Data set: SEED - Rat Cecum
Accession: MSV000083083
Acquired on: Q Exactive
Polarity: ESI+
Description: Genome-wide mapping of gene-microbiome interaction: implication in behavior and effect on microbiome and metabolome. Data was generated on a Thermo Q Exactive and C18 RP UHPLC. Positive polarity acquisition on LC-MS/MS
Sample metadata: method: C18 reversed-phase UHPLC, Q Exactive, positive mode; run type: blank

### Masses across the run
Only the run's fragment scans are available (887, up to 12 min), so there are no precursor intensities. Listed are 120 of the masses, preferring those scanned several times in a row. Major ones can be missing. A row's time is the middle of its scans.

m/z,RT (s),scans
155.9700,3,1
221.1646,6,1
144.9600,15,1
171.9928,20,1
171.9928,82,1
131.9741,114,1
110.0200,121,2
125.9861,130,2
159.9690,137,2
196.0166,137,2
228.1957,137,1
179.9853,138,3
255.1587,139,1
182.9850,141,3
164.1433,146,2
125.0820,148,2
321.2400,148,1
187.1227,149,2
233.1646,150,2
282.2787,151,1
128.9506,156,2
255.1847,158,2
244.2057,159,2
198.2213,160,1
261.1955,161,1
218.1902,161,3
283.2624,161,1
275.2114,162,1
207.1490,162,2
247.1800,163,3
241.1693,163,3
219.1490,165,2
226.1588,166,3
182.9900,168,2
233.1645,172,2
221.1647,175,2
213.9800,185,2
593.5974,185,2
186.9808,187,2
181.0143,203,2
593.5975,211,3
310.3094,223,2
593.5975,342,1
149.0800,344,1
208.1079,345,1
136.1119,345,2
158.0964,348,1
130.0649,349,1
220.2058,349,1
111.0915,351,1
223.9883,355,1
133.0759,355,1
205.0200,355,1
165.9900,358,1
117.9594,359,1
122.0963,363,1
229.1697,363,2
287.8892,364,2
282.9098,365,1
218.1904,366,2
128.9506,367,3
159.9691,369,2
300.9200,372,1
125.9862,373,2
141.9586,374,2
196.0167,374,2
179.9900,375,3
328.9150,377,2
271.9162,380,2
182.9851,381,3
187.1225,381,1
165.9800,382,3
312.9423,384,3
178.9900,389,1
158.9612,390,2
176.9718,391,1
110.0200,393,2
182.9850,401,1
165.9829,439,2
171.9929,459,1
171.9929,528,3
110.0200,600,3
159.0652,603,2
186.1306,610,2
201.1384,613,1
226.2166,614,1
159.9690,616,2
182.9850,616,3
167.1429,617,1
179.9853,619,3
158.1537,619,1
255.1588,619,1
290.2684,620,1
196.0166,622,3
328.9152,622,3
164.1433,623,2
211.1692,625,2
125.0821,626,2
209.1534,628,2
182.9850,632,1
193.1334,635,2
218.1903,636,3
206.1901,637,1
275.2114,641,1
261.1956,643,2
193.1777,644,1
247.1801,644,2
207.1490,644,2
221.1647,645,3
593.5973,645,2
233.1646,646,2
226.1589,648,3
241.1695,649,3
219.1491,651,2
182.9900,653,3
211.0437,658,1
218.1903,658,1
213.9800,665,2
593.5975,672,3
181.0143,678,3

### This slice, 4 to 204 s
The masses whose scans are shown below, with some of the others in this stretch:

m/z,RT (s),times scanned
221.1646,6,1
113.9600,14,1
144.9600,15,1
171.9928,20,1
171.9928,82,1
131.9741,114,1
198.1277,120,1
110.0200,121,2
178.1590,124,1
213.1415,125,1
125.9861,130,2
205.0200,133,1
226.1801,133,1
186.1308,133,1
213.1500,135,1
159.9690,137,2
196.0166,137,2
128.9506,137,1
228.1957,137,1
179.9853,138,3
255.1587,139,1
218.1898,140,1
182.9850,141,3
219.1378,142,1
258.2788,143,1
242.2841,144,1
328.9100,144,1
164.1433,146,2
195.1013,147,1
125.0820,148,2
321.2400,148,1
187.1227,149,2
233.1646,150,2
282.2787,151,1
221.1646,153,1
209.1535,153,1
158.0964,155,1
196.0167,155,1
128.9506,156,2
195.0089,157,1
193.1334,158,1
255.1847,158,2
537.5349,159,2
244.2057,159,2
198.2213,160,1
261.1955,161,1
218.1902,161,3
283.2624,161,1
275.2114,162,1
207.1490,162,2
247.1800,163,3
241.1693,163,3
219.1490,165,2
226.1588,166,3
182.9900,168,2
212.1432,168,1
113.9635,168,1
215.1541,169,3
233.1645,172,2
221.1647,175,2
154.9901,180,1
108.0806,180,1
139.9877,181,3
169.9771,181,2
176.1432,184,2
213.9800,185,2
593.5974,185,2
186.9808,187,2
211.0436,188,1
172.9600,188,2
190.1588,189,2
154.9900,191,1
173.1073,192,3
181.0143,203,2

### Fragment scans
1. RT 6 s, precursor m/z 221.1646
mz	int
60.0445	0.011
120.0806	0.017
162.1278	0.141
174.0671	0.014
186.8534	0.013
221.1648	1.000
C13H21N2O+; most likely C13H20N2O as [M+H]+. No structure assigned. Confidence 0.91.
Candidates for C13H20N2O [M+H]+, with the chance of each: 3-(4-propan-2-ylanilino)butanamide, CC(CC(N)=O)Nc1ccc(C(C)C)cc1 0.10; something else 0.90
Peak formulas, by exact mass: 60.0445 C2H6NO+; 120.0806 C8H10N+; 162.1278 C11H16N+; 221.1648 precursor

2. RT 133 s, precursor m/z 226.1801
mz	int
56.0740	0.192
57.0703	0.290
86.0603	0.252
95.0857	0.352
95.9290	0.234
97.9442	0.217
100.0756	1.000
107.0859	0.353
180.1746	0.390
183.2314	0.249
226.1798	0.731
The ion is C13H24NO2+. Confidence 0.95.
Candidates for C13H25NO3 [M+H-H2O]+, with the chance of each: 5-(octanoylamino)pentanoic acid, CCCCCCCC(=O)NCCCCC(=O)O (in silico) 0.14; something else 0.86
Peak formulas, by exact mass: 57.0703 C4H9+; 86.0603 C4H8NO+; 95.0857 C7H11+; 100.0756 C5H10NO+; 107.0859 C8H11+; 180.1746 C12H22N+; 226.1798 precursor

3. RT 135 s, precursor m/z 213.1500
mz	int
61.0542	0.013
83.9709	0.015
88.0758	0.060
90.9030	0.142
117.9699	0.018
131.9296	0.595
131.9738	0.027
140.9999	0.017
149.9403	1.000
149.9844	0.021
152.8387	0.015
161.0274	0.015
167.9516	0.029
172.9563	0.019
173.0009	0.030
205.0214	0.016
Reads as inorganic or metal-containing ion. Confidence 0.80.

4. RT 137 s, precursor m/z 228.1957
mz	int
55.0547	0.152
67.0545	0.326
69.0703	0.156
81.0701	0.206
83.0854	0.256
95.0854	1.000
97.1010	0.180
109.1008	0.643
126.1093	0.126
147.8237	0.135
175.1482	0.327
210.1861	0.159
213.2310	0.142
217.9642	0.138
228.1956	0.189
C13H26NO2+; most likely C13H25NO2 as [M+H]+. No structure assigned. Confidence 0.82.
Peak formulas, by exact mass: 55.0547 C4H7+; 67.0545 C5H7+; 69.0703 C5H9+; 81.0701 C6H9+; 83.0854 C6H11+; 95.0854 C7H11+; 97.1010 C7H13+; 109.1008 C8H13+; 175.1482 C13H19+; 210.1861 C13H24NO+; 228.1956 precursor

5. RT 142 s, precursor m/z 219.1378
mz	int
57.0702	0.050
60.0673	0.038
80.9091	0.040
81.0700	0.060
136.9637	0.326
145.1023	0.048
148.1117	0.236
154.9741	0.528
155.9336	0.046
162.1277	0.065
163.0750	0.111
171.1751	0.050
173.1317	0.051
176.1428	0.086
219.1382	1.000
Ion formula probably C14H19O2+. This scan alone may not settle the call.

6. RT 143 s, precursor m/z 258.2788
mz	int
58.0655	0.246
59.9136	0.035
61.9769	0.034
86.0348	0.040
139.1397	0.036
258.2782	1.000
The ion is C16H36NO+. Confidence 0.99.
Peak formulas, by exact mass: 58.0655 C3H8N+; 258.2782 precursor

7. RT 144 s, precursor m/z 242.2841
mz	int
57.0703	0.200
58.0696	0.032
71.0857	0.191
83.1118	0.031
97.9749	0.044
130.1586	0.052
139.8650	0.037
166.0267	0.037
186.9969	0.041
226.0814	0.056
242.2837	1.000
The ion is C16H36N+. This scan alone may not settle the call. Confidence 0.98.
Peak formulas, by exact mass: 57.0703 C4H9+; 71.0857 C5H11+; 130.1586 C8H20N+; 242.2837 precursor

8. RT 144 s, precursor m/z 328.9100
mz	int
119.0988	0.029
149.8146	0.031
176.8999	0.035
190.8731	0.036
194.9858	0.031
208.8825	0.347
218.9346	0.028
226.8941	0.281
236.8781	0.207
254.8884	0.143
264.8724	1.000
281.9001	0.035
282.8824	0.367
Reads as inorganic or metal-containing ion. Confidence 0.80.

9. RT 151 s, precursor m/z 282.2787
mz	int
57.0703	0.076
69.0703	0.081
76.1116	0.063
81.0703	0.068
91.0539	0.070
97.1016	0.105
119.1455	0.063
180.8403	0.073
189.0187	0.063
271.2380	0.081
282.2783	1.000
The ion is C18H36NO+. Confidence 1.00.
Peak formulas, by exact mass: 57.0703 C4H9+; 69.0703 C5H9+; 81.0703 C6H9+; 91.0539 C7H7+; 97.1016 C7H13+; 282.2783 precursor

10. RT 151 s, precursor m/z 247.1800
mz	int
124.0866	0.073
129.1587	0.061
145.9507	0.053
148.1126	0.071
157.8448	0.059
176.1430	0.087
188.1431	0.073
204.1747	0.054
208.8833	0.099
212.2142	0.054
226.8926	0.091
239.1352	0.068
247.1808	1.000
Ion formula probably C15H23N2O+. Another ion of the same compound would help confirm this.

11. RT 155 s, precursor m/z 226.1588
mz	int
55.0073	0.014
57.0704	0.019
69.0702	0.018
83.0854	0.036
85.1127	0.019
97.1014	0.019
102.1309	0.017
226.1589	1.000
Ion formula probably C16H20N+. Confidence 0.85.
Peak formulas, by exact mass: 57.0704 C4H9+; 69.0702 C5H9+; 83.0854 C6H11+; 97.1014 C7H13+; 226.1589 precursor

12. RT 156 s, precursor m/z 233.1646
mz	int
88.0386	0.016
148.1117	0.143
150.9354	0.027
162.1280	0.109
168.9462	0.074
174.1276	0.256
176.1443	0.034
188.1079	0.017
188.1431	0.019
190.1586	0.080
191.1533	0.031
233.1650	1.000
C14H21N2O+; most likely C14H20N2O as [M+H]+. No structure assigned. Confidence 0.79.
Peak formulas, by exact mass: 148.1117 C10H14N+; 162.1280 C11H16N+; 174.1276 C12H16N+; 176.1443 C12H18N+; 188.1079 C12H14NO+; 188.1431 C13H18N+; 190.1586 C13H20N+; 191.1533 C12H19N2+; 233.1650 precursor

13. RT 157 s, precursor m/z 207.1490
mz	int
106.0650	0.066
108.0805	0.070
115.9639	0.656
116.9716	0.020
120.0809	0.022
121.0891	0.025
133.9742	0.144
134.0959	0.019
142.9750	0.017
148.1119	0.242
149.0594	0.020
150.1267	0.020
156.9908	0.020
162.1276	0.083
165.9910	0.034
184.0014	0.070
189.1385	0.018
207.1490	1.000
Ion formula probably C12H19N2O+.

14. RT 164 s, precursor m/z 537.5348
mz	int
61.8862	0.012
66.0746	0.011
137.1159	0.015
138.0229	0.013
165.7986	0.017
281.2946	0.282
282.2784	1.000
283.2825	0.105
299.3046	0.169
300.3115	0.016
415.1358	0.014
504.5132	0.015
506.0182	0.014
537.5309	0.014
C34H69N2O2+; most likely C34H68N2O2 as [M+H]+. No structure assigned. Confidence 1.00. Class: Fatty Acyls.
Candidates for C34H68N2O2 [M+H]+, with the chance of each: N-[2-(hexadecanoylamino)ethyl]hexadecanamide, CCCCCCCCCCCCCCCC(=O)NCCNC(=O)CCCCCCCCCCCCCCC 0.58; something else 0.42
Peak formulas, by exact mass: 281.2946 C18H37N2+; 282.2784 C18H36NO+; 299.3046 C18H39N2O+; 537.5309 precursor

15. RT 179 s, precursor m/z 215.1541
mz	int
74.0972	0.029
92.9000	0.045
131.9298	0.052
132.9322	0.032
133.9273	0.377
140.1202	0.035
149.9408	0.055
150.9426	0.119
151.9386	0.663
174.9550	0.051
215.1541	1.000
Reads as inorganic or metal-containing ion. Confidence 0.80.

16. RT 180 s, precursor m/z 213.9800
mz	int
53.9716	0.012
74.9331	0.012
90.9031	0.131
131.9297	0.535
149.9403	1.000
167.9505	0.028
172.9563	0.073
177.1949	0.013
Reads as inorganic or metal-containing ion. Confidence 0.80.

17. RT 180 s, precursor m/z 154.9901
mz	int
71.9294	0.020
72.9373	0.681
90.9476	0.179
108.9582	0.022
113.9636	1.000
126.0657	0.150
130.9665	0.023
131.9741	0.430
Reads as inorganic or metal-containing ion. Confidence 0.80.

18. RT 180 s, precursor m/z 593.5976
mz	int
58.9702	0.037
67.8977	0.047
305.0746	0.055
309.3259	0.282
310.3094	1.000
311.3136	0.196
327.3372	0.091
Tentatively CCCCCCCCCCCCCCCCCC(=O)NCCNC(=O)CCCCCCCCCCCCCCCCC or a related isomer (C38H76N2O2, [M+H]+). Confidence 0.52.
Candidates for C38H76N2O2 [M+H]+, with the chance of each: CCCCCCCCCCCCCCCCCC(=O)NCCNC(=O)CCCCCCCCCCCCCCCCC 0.49; something else 0.51
Peak formulas, by exact mass: 309.3259 C20H41N2+; 310.3094 C20H40NO+; 327.3372 C20H43N2O+

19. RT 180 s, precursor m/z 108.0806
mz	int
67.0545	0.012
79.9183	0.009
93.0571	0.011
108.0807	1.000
The ion is C7H10N+. Confidence 1.00.
Peak formulas, by exact mass: 67.0545 C5H7+; 93.0571 C6H7N+•; 108.0807 precursor

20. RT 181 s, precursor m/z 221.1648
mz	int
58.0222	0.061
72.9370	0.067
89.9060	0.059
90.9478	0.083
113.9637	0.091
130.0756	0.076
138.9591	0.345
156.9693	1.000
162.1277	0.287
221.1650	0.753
Reads as inorganic or metal-containing ion. Confidence 0.80.

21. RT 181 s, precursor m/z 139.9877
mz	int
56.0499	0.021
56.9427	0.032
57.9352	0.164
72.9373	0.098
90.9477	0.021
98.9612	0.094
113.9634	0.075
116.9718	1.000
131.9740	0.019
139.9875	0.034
Reads as inorganic or metal-containing ion. Confidence 0.80.

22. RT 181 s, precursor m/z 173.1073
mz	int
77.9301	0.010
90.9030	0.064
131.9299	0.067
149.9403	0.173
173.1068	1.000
Reads as inorganic or metal-containing ion. This scan alone may not settle the call. Confidence 0.78.

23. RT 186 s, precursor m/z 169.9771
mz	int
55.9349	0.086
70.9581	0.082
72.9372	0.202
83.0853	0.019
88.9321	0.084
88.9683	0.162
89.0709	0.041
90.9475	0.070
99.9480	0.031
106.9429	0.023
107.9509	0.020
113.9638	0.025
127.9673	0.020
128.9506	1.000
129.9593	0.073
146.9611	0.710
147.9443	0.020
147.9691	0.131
Reads as inorganic or metal-containing ion. Confidence 0.80.

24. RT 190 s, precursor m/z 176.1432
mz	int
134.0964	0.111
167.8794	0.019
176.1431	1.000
The ion is C12H18N+. This scan alone may not settle the call. Confidence 0.97.
Peak formulas, by exact mass: 134.0964 C9H12N+; 176.1431 precursor

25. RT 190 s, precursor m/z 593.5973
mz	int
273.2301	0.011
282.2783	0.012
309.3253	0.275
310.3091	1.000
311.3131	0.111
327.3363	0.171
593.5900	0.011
Tentatively CCCCCCCCCCCCCCCCCC(=O)NCCNC(=O)CCCCCCCCCCCCCCCCC or a related isomer (C38H76N2O2, [M+H]+). Confidence 0.52.
Candidates for C38H76N2O2 [M+H]+, with the chance of each: CCCCCCCCCCCCCCCCCC(=O)NCCNC(=O)CCCCCCCCCCCCCCCCC 0.49; something else 0.51
Peak formulas, by exact mass: 309.3253 C20H41N2+; 310.3091 C20H40NO+; 327.3363 C20H43N2O+

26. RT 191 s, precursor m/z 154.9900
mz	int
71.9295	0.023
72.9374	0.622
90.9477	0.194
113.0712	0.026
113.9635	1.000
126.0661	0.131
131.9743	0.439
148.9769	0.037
Reads as inorganic or metal-containing ion. Confidence 0.80.

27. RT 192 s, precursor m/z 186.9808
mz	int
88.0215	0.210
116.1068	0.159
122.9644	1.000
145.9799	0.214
Reads as inorganic or metal-containing ion. Confidence 0.80.

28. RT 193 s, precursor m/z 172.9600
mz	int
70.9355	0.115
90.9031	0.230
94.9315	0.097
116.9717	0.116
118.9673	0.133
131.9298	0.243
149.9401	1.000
Reads as inorganic or metal-containing ion. Confidence 0.80.

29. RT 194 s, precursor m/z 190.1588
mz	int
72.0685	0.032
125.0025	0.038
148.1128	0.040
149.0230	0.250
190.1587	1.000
The ion is C13H20N+. This scan alone may not settle the call.

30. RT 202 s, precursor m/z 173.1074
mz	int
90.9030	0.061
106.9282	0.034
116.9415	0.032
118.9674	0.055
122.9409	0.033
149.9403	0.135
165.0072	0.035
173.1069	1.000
Reads as inorganic or metal-containing ion. This scan alone may not settle the call. Confidence 0.78.

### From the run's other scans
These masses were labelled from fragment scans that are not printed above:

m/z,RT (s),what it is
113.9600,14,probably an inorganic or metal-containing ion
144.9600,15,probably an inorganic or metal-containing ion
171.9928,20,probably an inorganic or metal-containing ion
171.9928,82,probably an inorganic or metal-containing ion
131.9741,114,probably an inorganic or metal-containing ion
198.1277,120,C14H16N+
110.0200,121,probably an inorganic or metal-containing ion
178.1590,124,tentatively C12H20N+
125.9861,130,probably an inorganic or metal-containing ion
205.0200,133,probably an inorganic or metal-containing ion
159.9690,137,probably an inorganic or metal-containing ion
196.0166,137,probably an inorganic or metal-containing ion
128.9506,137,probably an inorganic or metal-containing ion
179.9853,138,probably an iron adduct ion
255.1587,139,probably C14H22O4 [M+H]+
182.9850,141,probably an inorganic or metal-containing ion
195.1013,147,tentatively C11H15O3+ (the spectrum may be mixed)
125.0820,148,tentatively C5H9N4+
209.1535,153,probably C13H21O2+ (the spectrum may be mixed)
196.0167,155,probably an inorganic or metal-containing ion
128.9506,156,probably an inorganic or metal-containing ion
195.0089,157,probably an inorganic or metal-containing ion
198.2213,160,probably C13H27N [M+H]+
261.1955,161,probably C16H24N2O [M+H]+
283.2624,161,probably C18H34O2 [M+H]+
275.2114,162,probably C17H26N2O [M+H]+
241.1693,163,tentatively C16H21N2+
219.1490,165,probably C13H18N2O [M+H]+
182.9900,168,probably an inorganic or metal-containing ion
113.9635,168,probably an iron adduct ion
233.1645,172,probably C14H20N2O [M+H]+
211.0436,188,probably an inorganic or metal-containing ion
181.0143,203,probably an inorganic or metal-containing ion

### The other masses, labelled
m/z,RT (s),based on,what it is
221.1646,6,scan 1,probably C13H20N2O [M+H]+
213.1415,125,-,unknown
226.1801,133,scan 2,C13H24NO2+
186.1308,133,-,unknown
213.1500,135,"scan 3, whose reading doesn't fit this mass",unknown
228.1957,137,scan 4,probably C13H25NO2 [M+H]+
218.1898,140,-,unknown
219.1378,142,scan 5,tentatively C14H19O2+
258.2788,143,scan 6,C16H36NO+
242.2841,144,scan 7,probably C16H36N+
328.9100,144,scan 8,probably an inorganic or metal-containing ion
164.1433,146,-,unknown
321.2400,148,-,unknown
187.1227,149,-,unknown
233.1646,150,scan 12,probably C14H20N2O [M+H]+
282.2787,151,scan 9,C18H36NO+
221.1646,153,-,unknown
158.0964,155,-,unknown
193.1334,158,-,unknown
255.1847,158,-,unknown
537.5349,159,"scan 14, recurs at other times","probably C34H68N2O2 [M+H]+ (perhaps background, or a peak's tail)"
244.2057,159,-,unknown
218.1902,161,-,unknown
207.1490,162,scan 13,tentatively C12H19N2O+
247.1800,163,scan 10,tentatively C15H23N2O+
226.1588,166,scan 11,tentatively C16H20N+
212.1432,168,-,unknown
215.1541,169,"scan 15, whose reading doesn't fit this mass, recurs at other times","unknown (perhaps background, or a peak's tail)"
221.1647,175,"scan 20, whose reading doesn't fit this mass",unknown
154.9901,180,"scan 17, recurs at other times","probably an inorganic or metal-containing ion (perhaps background, or a peak's tail)"
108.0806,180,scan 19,C7H10N+
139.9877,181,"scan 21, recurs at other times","probably an inorganic or metal-containing ion (perhaps background, or a peak's tail)"
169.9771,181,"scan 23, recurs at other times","probably an inorganic or metal-containing ion (perhaps background, or a peak's tail)"
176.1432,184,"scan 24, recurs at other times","probably C12H18N+ (perhaps background, or a peak's tail)"
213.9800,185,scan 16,probably an inorganic or metal-containing ion
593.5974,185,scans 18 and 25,"tentatively CCCCCCCCCCCCCCCCCC(=O)NCCNC(=O)CCCCCCCCCCCCCCCCC or an isomer, C38H76N2O2 [M+H]+, usually a lab contaminant"
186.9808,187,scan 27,probably an inorganic or metal-containing ion
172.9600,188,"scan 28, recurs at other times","probably an inorganic or metal-containing ion (perhaps background, or a peak's tail)"
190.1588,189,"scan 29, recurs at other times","probably C13H20N+ (perhaps background, or a peak's tail)"
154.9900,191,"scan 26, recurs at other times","probably an inorganic or metal-containing ion (perhaps background, or a peak's tail)"
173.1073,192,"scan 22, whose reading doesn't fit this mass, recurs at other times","unknown (perhaps background, or a peak's tail)"